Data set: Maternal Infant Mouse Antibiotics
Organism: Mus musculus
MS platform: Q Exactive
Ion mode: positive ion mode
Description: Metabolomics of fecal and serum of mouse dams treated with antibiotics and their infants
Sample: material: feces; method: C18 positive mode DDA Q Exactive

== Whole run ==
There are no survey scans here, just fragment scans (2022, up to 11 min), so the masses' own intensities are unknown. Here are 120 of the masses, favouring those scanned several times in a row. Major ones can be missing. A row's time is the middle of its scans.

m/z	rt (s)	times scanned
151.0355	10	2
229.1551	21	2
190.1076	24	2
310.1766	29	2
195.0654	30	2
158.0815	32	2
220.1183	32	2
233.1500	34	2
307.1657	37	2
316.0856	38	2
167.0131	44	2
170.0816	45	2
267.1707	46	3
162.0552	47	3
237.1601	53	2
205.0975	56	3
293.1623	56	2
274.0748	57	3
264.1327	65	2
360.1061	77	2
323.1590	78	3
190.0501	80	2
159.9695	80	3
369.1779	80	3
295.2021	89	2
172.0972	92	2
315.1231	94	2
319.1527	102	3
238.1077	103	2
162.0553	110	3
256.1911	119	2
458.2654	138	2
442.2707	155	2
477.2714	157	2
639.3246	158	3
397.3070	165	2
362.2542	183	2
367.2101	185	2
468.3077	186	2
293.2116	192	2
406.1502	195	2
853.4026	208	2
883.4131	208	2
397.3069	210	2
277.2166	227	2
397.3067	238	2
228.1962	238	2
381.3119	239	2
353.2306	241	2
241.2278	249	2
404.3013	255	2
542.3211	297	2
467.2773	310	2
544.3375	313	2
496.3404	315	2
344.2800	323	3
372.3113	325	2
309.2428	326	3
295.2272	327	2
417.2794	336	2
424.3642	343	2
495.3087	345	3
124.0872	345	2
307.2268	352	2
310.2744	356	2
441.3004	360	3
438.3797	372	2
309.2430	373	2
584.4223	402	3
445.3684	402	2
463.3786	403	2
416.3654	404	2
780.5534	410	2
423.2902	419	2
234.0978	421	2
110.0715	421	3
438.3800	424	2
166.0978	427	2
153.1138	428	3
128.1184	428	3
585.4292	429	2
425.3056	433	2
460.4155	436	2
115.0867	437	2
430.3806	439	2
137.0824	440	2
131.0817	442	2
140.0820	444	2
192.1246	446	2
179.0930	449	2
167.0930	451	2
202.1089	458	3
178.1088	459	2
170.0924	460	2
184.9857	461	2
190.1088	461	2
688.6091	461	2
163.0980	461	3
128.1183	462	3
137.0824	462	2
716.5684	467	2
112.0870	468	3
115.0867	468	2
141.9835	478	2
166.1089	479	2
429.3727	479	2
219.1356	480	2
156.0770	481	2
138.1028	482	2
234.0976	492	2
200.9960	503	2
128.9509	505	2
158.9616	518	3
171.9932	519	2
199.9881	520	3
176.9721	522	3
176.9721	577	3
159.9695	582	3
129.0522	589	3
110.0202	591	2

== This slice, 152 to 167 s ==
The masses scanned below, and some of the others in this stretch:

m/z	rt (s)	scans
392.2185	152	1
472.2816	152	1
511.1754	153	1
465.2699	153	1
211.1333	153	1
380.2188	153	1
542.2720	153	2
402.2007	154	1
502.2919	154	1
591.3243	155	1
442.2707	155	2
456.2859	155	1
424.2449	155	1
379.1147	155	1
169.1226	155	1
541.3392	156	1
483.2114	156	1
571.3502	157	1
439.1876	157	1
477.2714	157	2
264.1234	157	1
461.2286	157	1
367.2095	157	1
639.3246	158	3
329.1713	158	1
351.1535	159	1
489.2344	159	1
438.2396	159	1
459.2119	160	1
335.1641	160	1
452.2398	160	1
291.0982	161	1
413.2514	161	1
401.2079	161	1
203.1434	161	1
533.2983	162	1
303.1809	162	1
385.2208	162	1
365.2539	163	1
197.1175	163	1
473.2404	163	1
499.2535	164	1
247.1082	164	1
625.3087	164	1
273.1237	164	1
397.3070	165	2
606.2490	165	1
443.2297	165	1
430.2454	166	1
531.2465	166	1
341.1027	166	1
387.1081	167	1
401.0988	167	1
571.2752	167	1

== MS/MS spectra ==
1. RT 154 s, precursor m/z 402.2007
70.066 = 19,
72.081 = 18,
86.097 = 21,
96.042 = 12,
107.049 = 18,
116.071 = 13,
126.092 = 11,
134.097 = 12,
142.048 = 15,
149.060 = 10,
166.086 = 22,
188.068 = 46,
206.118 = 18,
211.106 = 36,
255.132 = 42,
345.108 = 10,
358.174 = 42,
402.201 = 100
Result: [M+Na]+ of C19H29N3O5; a weak lead is Ile-Thr-Phe, CCC(C)C(N)C(=O)NC(C(=O)NC(Cc1ccccc1)C(=O)O)C(C)O or something close to it.
Peak assignments:
  402.201: C19H29N3NaO5+ (precursor)
  358.174: C17H25N3NaO4+ loss of C2H4O
  255.132: C10H20N2NaO4+
  211.106: C8H16N2NaO3+
  206.118: C12H16NO2+
  188.068: C9H11NNaO2+
  166.086: C9H12NO2+
  149.060: C9H9O2+
  142.048: C4H9NNaO3+
  134.097: C9H12N+
  126.092: C7H12NO+
  116.071: C5H10NO2+
  107.049: C7H7O+
  96.042: C3H7NNaO+
  86.097: C5H12N+
  72.081: C4H10N+
  70.066: C4H8N+

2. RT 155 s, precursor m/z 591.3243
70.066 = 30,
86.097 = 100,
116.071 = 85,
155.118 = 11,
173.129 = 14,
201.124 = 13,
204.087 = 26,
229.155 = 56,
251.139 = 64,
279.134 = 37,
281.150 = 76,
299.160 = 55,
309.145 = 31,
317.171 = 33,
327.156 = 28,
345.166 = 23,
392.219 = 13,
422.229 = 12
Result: C26H47N4O11+; most likely C26H46N4O11 as [M+H]+. No structure assigned.
Peak assignments:
  392.219: C22H32O6+•
  345.166: C15H25N2O7+
  327.156: C15H23N2O6+
  317.171: C14H25N2O6+
  309.145: C15H21N2O5+
  299.160: C14H23N2O5+
  281.150: C14H21N2O4+
  279.134: C14H19N2O4+
  251.139: C13H19N2O3+
  229.155: C11H21N2O3+
  204.087: C8H14NO5+
  201.124: C9H17N2O3+
  173.129: C8H17N2O2+
  155.118: C8H15N2O+
  116.071: C5H10NO2+
  86.097: C5H12N+
  70.066: C4H8N+

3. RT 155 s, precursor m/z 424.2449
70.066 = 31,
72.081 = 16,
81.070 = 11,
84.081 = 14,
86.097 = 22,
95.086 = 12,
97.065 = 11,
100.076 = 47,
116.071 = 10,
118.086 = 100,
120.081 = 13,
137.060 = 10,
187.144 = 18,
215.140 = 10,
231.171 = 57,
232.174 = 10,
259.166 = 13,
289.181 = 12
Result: C21H34N3O6+; most likely C21H33N3O6 as [M+H]+. No structure assigned.
Peak assignments:
  289.181: C18H25O3+
  259.166: C12H23N2O4+
  231.171: C11H23N2O3+
  215.140: C10H19N2O3+
  187.144: C9H19N2O2+
  137.060: C8H9O2+
  120.081: C8H10N+
  118.086: C5H12NO2+
  116.071: C5H10NO2+
  100.076: C5H10NO+
  97.065: C6H9O+
  95.086: C7H11+
  86.097: C5H12N+
  84.081: C5H10N+
  81.070: C6H9+
  72.081: C4H10N+
  70.066: C4H8N+

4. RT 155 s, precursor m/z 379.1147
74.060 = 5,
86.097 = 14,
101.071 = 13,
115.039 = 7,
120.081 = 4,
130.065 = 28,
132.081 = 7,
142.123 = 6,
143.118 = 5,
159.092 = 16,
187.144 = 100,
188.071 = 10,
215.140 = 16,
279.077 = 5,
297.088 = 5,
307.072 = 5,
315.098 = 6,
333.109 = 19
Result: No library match. Candidate ion formulas, none certain: C17H19N2O8+ 0.72. The first would be C17H18N2O8 as [M+H]+. Assuming C17H19N2O8+: assigned product ions: 333.109 C16H17N2O6+, 315.098 C16H15N2O5+, 307.072 C17H11N2O4+, 297.088 C16H13N2O4+, 279.077 C16H11N2O3+, 188.071 C11H10NO2+, 159.092 C10H11N2+, 132.081 C9H10N+, 130.065 C9H8N+, 120.081 C8H10N+, 115.039 C5H7O3+, 101.071 C4H9N2O+, 86.097 C5H12N+, 74.060 C3H8NO+. Mass differences fit CH2O2 to 333.109.

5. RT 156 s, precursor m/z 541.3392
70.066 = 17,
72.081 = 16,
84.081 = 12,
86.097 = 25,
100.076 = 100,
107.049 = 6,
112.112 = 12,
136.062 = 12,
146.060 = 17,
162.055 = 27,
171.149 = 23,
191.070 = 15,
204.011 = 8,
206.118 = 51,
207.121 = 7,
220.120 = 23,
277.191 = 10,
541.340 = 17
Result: Best ion formula, uncertain: C30H45N4O5+.
Peak assignments:
  541.340: C30H45N4O5+ (precursor)
  277.191: C16H25N2O2+
  206.118: C12H16NO2+
  191.070: C11H11O3+
  171.149: C9H19N2O+
  162.055: C9H8NO2+
  146.060: C9H8NO+
  112.112: C7H14N+
  107.049: C7H7O+
  100.076: C5H10NO+
  86.097: C5H12N+
  84.081: C5H10N+
  72.081: C4H10N+
  70.066: C4H8N+

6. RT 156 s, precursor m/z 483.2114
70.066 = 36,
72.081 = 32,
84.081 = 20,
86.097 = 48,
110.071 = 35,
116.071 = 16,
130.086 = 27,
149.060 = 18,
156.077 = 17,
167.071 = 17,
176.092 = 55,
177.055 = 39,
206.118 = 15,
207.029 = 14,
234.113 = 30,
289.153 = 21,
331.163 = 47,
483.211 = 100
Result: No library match. No formula scored well. Low-mass fragments fit 167.071 C9H11O3+, 156.077 C6H10N3O2+, 130.086 C6H12NO2+, 116.071 C5H10NO2+, 110.071 C5H8N3+, 86.097 C5H12N+, 84.081 C5H10N+, 72.081 C4H10N+, 70.066 C4H8N+. Possible markers: 110.071 (histidine immonium), 84.081 (lysine or pipecolate immonium), 70.066 (proline immonium).

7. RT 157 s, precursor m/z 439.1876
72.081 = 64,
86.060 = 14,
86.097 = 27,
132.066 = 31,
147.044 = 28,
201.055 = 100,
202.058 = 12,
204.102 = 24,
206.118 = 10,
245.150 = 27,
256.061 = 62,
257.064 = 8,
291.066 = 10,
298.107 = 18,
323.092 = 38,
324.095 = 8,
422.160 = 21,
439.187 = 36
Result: C24H27N2O6+; most likely C24H26N2O6 as [M+H]+. No structure assigned.
Peak assignments:
  439.187: C24H27N2O6+ (precursor)
  422.160: C24H24NO6+ loss of NH3
  323.092: C19H15O5+
  298.107: C17H16NO4+
  291.066: C18H11O4+
  256.061: C14H10NO4+
  206.118: C12H16NO2+
  204.102: C12H14NO2+
  201.055: C12H9O3+
  147.044: C9H7O2+
  132.066: C5H10NO3+
  86.097: C5H12N+
  86.060: C4H8NO+
  72.081: C4H10N+

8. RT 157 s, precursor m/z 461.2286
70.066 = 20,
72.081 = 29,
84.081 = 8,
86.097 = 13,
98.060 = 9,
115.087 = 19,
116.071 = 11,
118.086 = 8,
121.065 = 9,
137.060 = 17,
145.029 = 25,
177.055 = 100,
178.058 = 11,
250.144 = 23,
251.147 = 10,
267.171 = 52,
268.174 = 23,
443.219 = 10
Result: Best ion formula, uncertain: C24H33N2O7+.
Peak assignments:
  443.219: C24H31N2O6+ loss of H2O
  267.171: C14H23N2O3+
  250.144: C14H20NO3+
  177.055: C10H9O3+
  145.029: C9H5O2+
  137.060: C8H9O2+
  121.065: C8H9O+
  118.086: C5H12NO2+
  116.071: C5H10NO2+
  115.087: C5H11N2O+
  98.060: C5H8NO+
  86.097: C5H12N+
  84.081: C5H10N+
  72.081: C4H10N+
  70.066: C4H8N+

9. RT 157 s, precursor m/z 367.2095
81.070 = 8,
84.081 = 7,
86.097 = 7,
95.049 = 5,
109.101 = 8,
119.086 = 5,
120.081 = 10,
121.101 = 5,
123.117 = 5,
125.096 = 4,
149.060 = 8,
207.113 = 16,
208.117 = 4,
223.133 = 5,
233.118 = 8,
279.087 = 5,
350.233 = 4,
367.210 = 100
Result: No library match. No formula scored well. Low-mass fragments fit 125.096 C8H13O+, 123.117 C9H15+, 120.081 C8H10N+, 119.086 C9H11+, 109.101 C8H13+, 95.049 C6H7O+, 86.097 C5H12N+, 84.081 C5H10N+, 81.070 C6H9+. Possible markers: 120.081 (phenylalanine immonium), 86.097 (leucine or isoleucine immonium), 84.081 (lysine or pipecolate immonium).

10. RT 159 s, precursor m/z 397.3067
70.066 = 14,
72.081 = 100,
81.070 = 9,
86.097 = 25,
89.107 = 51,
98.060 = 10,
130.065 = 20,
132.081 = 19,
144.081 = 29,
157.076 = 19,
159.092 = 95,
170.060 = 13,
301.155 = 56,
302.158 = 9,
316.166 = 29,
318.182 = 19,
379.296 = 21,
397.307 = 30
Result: C22H41N2O4+; most likely C22H40N2O4 as [M+H]+. No structure assigned.
Peak assignments:
  397.307: C22H41N2O4+ (precursor)
  379.296: C22H39N2O3+ loss of H2O
  170.060: C11H8NO+
  159.092: C10H11N2+
  157.076: C10H9N2+
  144.081: C10H10N+
  132.081: C9H10N+
  130.065: C9H8N+
  98.060: C5H8NO+
  89.107: C4H13N2+
  86.097: C5H12N+
  81.070: C6H9+
  72.081: C4H10N+
  70.066: C4H8N+

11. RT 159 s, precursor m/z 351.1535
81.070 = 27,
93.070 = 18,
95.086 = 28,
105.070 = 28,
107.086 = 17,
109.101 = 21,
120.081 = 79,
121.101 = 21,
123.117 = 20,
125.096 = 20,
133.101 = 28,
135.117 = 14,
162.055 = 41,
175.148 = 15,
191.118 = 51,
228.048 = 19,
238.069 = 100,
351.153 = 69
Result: C15H24N2NaO6+; most likely C15H24N2O6 as [M+Na]+. No structure assigned. Another ion of the same compound would help confirm this.
Peak assignments:
  351.153: C15H24N2NaO6+ (precursor)
  238.069: C9H13NNaO5+
  228.048: C7H11NNaO6+
  191.118: C11H15N2O+
  175.148: C13H19+
  162.055: C9H8NO2+
  135.117: C10H15+
  133.101: C10H13+
  125.096: C8H13O+
  123.117: C9H15+
  120.081: C8H10N+
  109.101: C8H13+
  107.086: C8H11+
  105.070: C8H9+
  95.086: C7H11+
  93.070: C7H9+
  81.070: C6H9+

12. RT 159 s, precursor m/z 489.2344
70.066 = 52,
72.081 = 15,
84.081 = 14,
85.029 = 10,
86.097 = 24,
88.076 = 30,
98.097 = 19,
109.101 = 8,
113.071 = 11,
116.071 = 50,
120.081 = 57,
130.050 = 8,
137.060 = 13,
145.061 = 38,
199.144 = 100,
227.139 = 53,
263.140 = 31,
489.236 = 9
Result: Best ion formula, uncertain: C24H33N4O7+. Another ion of the same compound would help confirm this.
Peak assignments:
  489.236: C24H33N4O7+ (precursor)
  263.140: C14H19N2O3+
  227.139: C11H19N2O3+
  199.144: C10H19N2O2+
  145.061: C5H9N2O3+
  137.060: C8H9O2+
  130.050: C5H8NO3+
  120.081: C8H10N+
  116.071: C5H10NO2+
  113.071: C5H9N2O+
  109.101: C8H13+
  98.097: C6H12N+
  88.076: C4H10NO+
  86.097: C5H12N+
  85.029: C4H5O2+
  84.081: C5H10N+
  72.081: C4H10N+
  70.066: C4H8N+

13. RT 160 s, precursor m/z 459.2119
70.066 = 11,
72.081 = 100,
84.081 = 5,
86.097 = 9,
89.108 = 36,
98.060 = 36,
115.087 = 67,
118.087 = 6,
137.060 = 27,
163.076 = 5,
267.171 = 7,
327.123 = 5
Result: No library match. No formula scored well. Low-mass fragments fit 137.060 C8H9O2+, 118.087 C5H12NO2+, 115.087 C5H11N2O+, 98.060 C5H8NO+, 89.108 C4H13N2+, 86.097 C5H12N+, 84.081 C5H10N+, 72.081 C4H10N+, 70.066 C4H8N+.

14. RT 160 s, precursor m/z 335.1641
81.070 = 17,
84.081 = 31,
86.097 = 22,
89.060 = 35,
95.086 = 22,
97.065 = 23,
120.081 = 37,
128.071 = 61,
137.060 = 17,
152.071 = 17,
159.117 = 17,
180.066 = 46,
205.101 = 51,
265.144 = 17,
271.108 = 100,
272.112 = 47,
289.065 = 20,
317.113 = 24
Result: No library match. No formula scored well. Low-mass fragments fit 159.117 C12H15+, 137.060 C8H9O2+, 128.071 C6H10NO2+, 120.081 C8H10N+, 97.065 C6H9O+, 95.086 C7H11+, 89.060 C4H9O2+, 86.097 C5H12N+, 84.081 C5H10N+, 81.070 C6H9+. Possible markers: 120.081 (phenylalanine immonium), 89.060 (polyethylene glycol unit), 86.097 (leucine or isoleucine immonium).

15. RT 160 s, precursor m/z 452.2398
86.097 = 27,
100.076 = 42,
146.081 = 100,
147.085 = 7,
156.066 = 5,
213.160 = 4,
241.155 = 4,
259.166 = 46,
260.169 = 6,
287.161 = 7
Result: C22H34N3O7+; most likely C22H33N3O7 as [M+H]+. No structure assigned. Likely class: Carboxylic acids and derivatives.
Peak assignments:
  287.161: C13H23N2O5+
  259.166: C12H23N2O4+
  241.155: C12H21N2O3+
  213.160: C11H21N2O2+
  156.066: C7H10NO3+
  146.081: C6H12NO3+
  100.076: C5H10NO+
  86.097: C5H12N+

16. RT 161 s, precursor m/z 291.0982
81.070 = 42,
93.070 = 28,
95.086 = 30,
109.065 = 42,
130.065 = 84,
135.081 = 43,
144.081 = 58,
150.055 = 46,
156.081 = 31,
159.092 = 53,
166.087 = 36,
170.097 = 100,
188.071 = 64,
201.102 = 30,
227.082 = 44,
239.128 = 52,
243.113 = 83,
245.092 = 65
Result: C14H15N2O5+; most likely C14H14N2O5 as [M+H]+. No structure assigned.
Peak assignments:
  245.092: C13H13N2O3+ loss of CH2O2
  227.082: C13H11N2O2+ loss of CH2O2 + H2O
  201.102: C12H13N2O+ loss of C2H2O4
  188.071: C11H10NO2+
  170.097: C12H12N+
  166.087: C9H12NO2+
  159.092: C10H11N2+
  156.081: C11H10N+
  150.055: C8H8NO2+
  144.081: C10H10N+
  135.081: C9H11O+
  130.065: C9H8N+
  109.065: C7H9O+
  95.086: C7H11+
  93.070: C7H9+
  81.070: C6H9+
Ranked candidates for C14H14N2O5 [M+H]+:
  Malonyltryptophan, O=C(O)CC(=O)NC(Cc1c[nH]c2ccccc12)C(=O)O (0.11)
  O=C(CO)C(=O)NC(Cc1c[nH]c2ccccc12)C(=O)O (in silico) (0.03)
  other (0.86)

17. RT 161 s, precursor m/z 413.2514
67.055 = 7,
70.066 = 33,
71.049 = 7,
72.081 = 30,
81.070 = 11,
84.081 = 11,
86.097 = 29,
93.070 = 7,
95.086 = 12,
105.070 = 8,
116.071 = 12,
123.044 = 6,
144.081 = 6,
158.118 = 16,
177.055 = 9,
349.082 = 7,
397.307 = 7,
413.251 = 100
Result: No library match. No formula scored well. Low-mass fragments fit 158.118 C8H16NO2+, 144.081 C10H10N+, 123.044 C7H7O2+, 116.071 C5H10NO2+, 105.070 C8H9+, 95.086 C7H11+, 93.070 C7H9+, 86.097 C5H12N+, 84.081 C5H10N+, 81.070 C6H9+, 72.081 C4H10N+, 71.049 C4H7O+, 70.066 C4H8N+, 67.055 C5H7+. Possible markers: 86.097 (leucine or isoleucine immonium), 84.081 (lysine or pipecolate immonium), 70.066 (proline immonium).

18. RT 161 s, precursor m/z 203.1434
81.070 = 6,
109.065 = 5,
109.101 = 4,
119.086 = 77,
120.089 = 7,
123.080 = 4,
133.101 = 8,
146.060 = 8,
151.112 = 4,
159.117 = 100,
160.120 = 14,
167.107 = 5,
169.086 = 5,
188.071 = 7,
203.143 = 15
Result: Ion formula C14H19O+; adduct and structure open.
Peak assignments:
  203.143: C14H19O+ (precursor)
  159.117: C12H15+ loss of C2H4O
  151.112: C10H15O+ loss of C4H4
  133.101: C10H13+ loss of C4H6O
  123.080: C8H11O+ loss of C6H8
  119.086: C9H11+ loss of C5H8O
  109.101: C8H13+ loss of C6H6O
  109.065: C7H9O+ loss of C7H10
  81.070: C6H9+

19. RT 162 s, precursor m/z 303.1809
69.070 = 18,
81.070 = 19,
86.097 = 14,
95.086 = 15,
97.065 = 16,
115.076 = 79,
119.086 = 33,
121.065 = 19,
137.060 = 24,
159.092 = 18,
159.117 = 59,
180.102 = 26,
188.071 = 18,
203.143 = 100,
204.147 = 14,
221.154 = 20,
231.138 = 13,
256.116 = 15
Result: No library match. No formula scored well. Low-mass fragments fit 159.092 C10H11N2+, 115.076 C6H11O2+, 97.065 C6H9O+, 95.086 C7H11+, 86.097 C5H12N+, 81.070 C6H9+, 69.070 C5H9+. Possible markers: 159.092 (tryptophan immonium).

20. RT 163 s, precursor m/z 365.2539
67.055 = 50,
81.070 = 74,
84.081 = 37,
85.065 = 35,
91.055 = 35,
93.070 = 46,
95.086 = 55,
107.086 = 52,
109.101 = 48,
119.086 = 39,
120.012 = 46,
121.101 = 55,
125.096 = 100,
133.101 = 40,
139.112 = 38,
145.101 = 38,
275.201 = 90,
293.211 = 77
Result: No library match. No formula scored well. Low-mass fragments fit 145.101 C11H13+, 139.112 C9H15O+, 133.101 C10H13+, 125.096 C8H13O+, 119.086 C9H11+, 109.101 C8H13+, 107.086 C8H11+, 95.086 C7H11+, 93.070 C7H9+, 91.055 C7H7+, 85.065 C5H9O+, 84.081 C5H10N+, 81.070 C6H9+, 67.055 C5H7+. Possible markers: 91.055 (benzyl or tropylium), 84.081 (lysine or pipecolate immonium).

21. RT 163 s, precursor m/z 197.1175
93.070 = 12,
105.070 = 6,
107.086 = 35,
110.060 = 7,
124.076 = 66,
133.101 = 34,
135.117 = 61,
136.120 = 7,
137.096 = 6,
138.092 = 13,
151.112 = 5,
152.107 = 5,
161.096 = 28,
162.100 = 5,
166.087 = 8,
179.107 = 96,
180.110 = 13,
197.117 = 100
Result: Likely Loliolide, CC1(C)CC(O)CC2(C)OC(=O)C=C12 (C11H16O3, [M+H]+).
Peak assignments:
  197.117: C11H17O3+ (precursor)
  179.107: C11H15O2+ loss of H2O
  161.096: C11H13O+ loss of 2 H2O
  151.112: C10H15O+ loss of CH2O2
  137.096: C9H13O+ loss of C2H4O2
  135.117: C10H15+ loss of CH2O3
  133.101: C10H13+ loss of CH2O2 + H2O
  107.086: C8H11+ loss of C3H6O3
  105.070: C8H9+ loss of C3H8O3
  93.070: C7H9+
Ranked candidates for C11H16O3 [M+H]+:
  Loliolide, CC1(C)CC(O)CC2(C)OC(=O)C=C12 (0.82)
  other (0.18)

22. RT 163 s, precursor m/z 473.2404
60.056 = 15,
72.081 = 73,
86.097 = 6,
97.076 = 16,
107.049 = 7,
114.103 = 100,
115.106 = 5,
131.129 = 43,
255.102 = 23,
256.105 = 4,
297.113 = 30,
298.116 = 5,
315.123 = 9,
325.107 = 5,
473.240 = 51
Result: C24H33N4O6+; most likely C24H32N4O6 as [M+H]+. No structure assigned.
Peak assignments:
  473.240: C24H33N4O6+ (precursor)
  325.107: C19H17O5+
  315.123: C18H19O5+
  297.113: C18H17O4+
  255.102: C16H15O3+
  131.129: C5H15N4+
  114.103: C5H12N3+
  107.049: C7H7O+
  97.076: C5H9N2+
  86.097: C5H12N+
  72.081: C4H10N+

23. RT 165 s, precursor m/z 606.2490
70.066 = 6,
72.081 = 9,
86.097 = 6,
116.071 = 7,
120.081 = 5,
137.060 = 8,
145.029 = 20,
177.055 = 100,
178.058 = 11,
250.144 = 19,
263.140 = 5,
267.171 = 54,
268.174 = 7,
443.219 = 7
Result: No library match. Candidate ion formulas, none certain: C29H40N3O9S+ 0.20. Low-mass fragments fit 137.060 C8H9O2+, 120.081 C8H10N+, 116.071 C5H10NO2+, 86.097 C5H12N+, 72.081 C4H10N+, 70.066 C4H8N+.

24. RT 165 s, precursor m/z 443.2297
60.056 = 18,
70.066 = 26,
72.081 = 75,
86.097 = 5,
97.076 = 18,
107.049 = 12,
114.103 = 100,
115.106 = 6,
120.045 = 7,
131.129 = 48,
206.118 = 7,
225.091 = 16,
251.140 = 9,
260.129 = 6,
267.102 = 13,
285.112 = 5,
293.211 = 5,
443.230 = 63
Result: C23H31N4O5+; most likely C23H30N4O5 as [M+H]+. No structure assigned.
Peak assignments:
  443.230: C23H31N4O5+ (precursor)
  285.112: C17H17O4+
  267.102: C17H15O3+
  260.129: C15H18NO3+
  251.140: C13H19N2O3+
  225.091: C15H13O2+
  206.118: C12H16NO2+
  131.129: C5H15N4+
  120.045: C7H6NO+
  114.103: C5H12N3+
  107.049: C7H7O+
  97.076: C5H9N2+
  86.097: C5H12N+
  72.081: C4H10N+
  70.066: C4H8N+

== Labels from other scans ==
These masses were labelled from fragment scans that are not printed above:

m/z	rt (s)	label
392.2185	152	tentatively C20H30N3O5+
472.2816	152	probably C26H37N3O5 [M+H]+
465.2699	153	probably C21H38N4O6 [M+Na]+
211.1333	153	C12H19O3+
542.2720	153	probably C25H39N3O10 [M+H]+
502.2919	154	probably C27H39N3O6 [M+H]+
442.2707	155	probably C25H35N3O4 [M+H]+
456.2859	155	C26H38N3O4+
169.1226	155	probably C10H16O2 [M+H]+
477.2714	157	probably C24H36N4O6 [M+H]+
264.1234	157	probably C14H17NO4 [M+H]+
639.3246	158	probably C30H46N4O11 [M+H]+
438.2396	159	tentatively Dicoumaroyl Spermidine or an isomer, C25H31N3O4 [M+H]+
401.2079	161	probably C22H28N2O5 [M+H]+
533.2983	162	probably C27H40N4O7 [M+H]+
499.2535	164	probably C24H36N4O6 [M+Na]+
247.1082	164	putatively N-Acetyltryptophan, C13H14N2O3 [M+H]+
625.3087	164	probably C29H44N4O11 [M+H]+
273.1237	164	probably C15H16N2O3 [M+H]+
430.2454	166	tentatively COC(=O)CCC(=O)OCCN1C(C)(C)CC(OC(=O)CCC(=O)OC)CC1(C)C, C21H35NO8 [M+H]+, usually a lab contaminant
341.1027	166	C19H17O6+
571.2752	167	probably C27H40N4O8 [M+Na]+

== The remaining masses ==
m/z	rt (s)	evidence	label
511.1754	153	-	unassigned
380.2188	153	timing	probably [M+H]+ of the molecule that gives 402.2007 (tentatively Ile-Thr-Phe or an isomer)
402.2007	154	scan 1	tentatively Ile-Thr-Phe or an isomer, C19H29N3O5 [M+Na]+
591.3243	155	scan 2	probably C26H46N4O11 [M+H]+
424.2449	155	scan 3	probably C21H33N3O6 [M+H]+
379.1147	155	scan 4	unassigned
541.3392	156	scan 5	tentatively C30H45N4O5+
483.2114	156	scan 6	unassigned
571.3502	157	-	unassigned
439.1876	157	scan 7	probably C24H26N2O6 [M+H]+
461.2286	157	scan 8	tentatively C24H33N2O7+
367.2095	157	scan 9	unassigned
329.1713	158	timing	probably [M+H]+ of the molecule that gives 351.1535 (C15H24N2O6)
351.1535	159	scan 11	probably C15H24N2O6 [M+Na]+
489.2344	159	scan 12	tentatively C24H33N4O7+
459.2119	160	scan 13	unassigned
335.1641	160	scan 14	unassigned
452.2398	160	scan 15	probably C22H33N3O7 [M+H]+
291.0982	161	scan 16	probably C14H14N2O5 [M+H]+
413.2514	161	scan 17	unassigned
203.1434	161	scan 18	C14H19O+
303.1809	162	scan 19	unassigned
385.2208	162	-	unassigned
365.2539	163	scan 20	unassigned
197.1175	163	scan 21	likely Loliolide, C11H16O3 [M+H]+
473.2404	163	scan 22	probably C24H32N4O6 [M+H]+
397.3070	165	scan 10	probably C22H40N2O4 [M+H]+
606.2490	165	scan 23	unassigned
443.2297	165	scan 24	probably C23H30N4O5 [M+H]+
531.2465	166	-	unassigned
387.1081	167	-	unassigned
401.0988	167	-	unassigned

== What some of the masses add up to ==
- At 154 s, 2 masses probably come from one molecule, tentatively Ile-Thr-Phe or an isomer (C19H29N3O5): 402.2007 [M+Na]+ and 380.2188 [M+H]+.
- At 159 s, 2 masses probably come from one molecule, C15H24N2O6: 351.1535 [M+Na]+ and 329.1713 [M+H]+.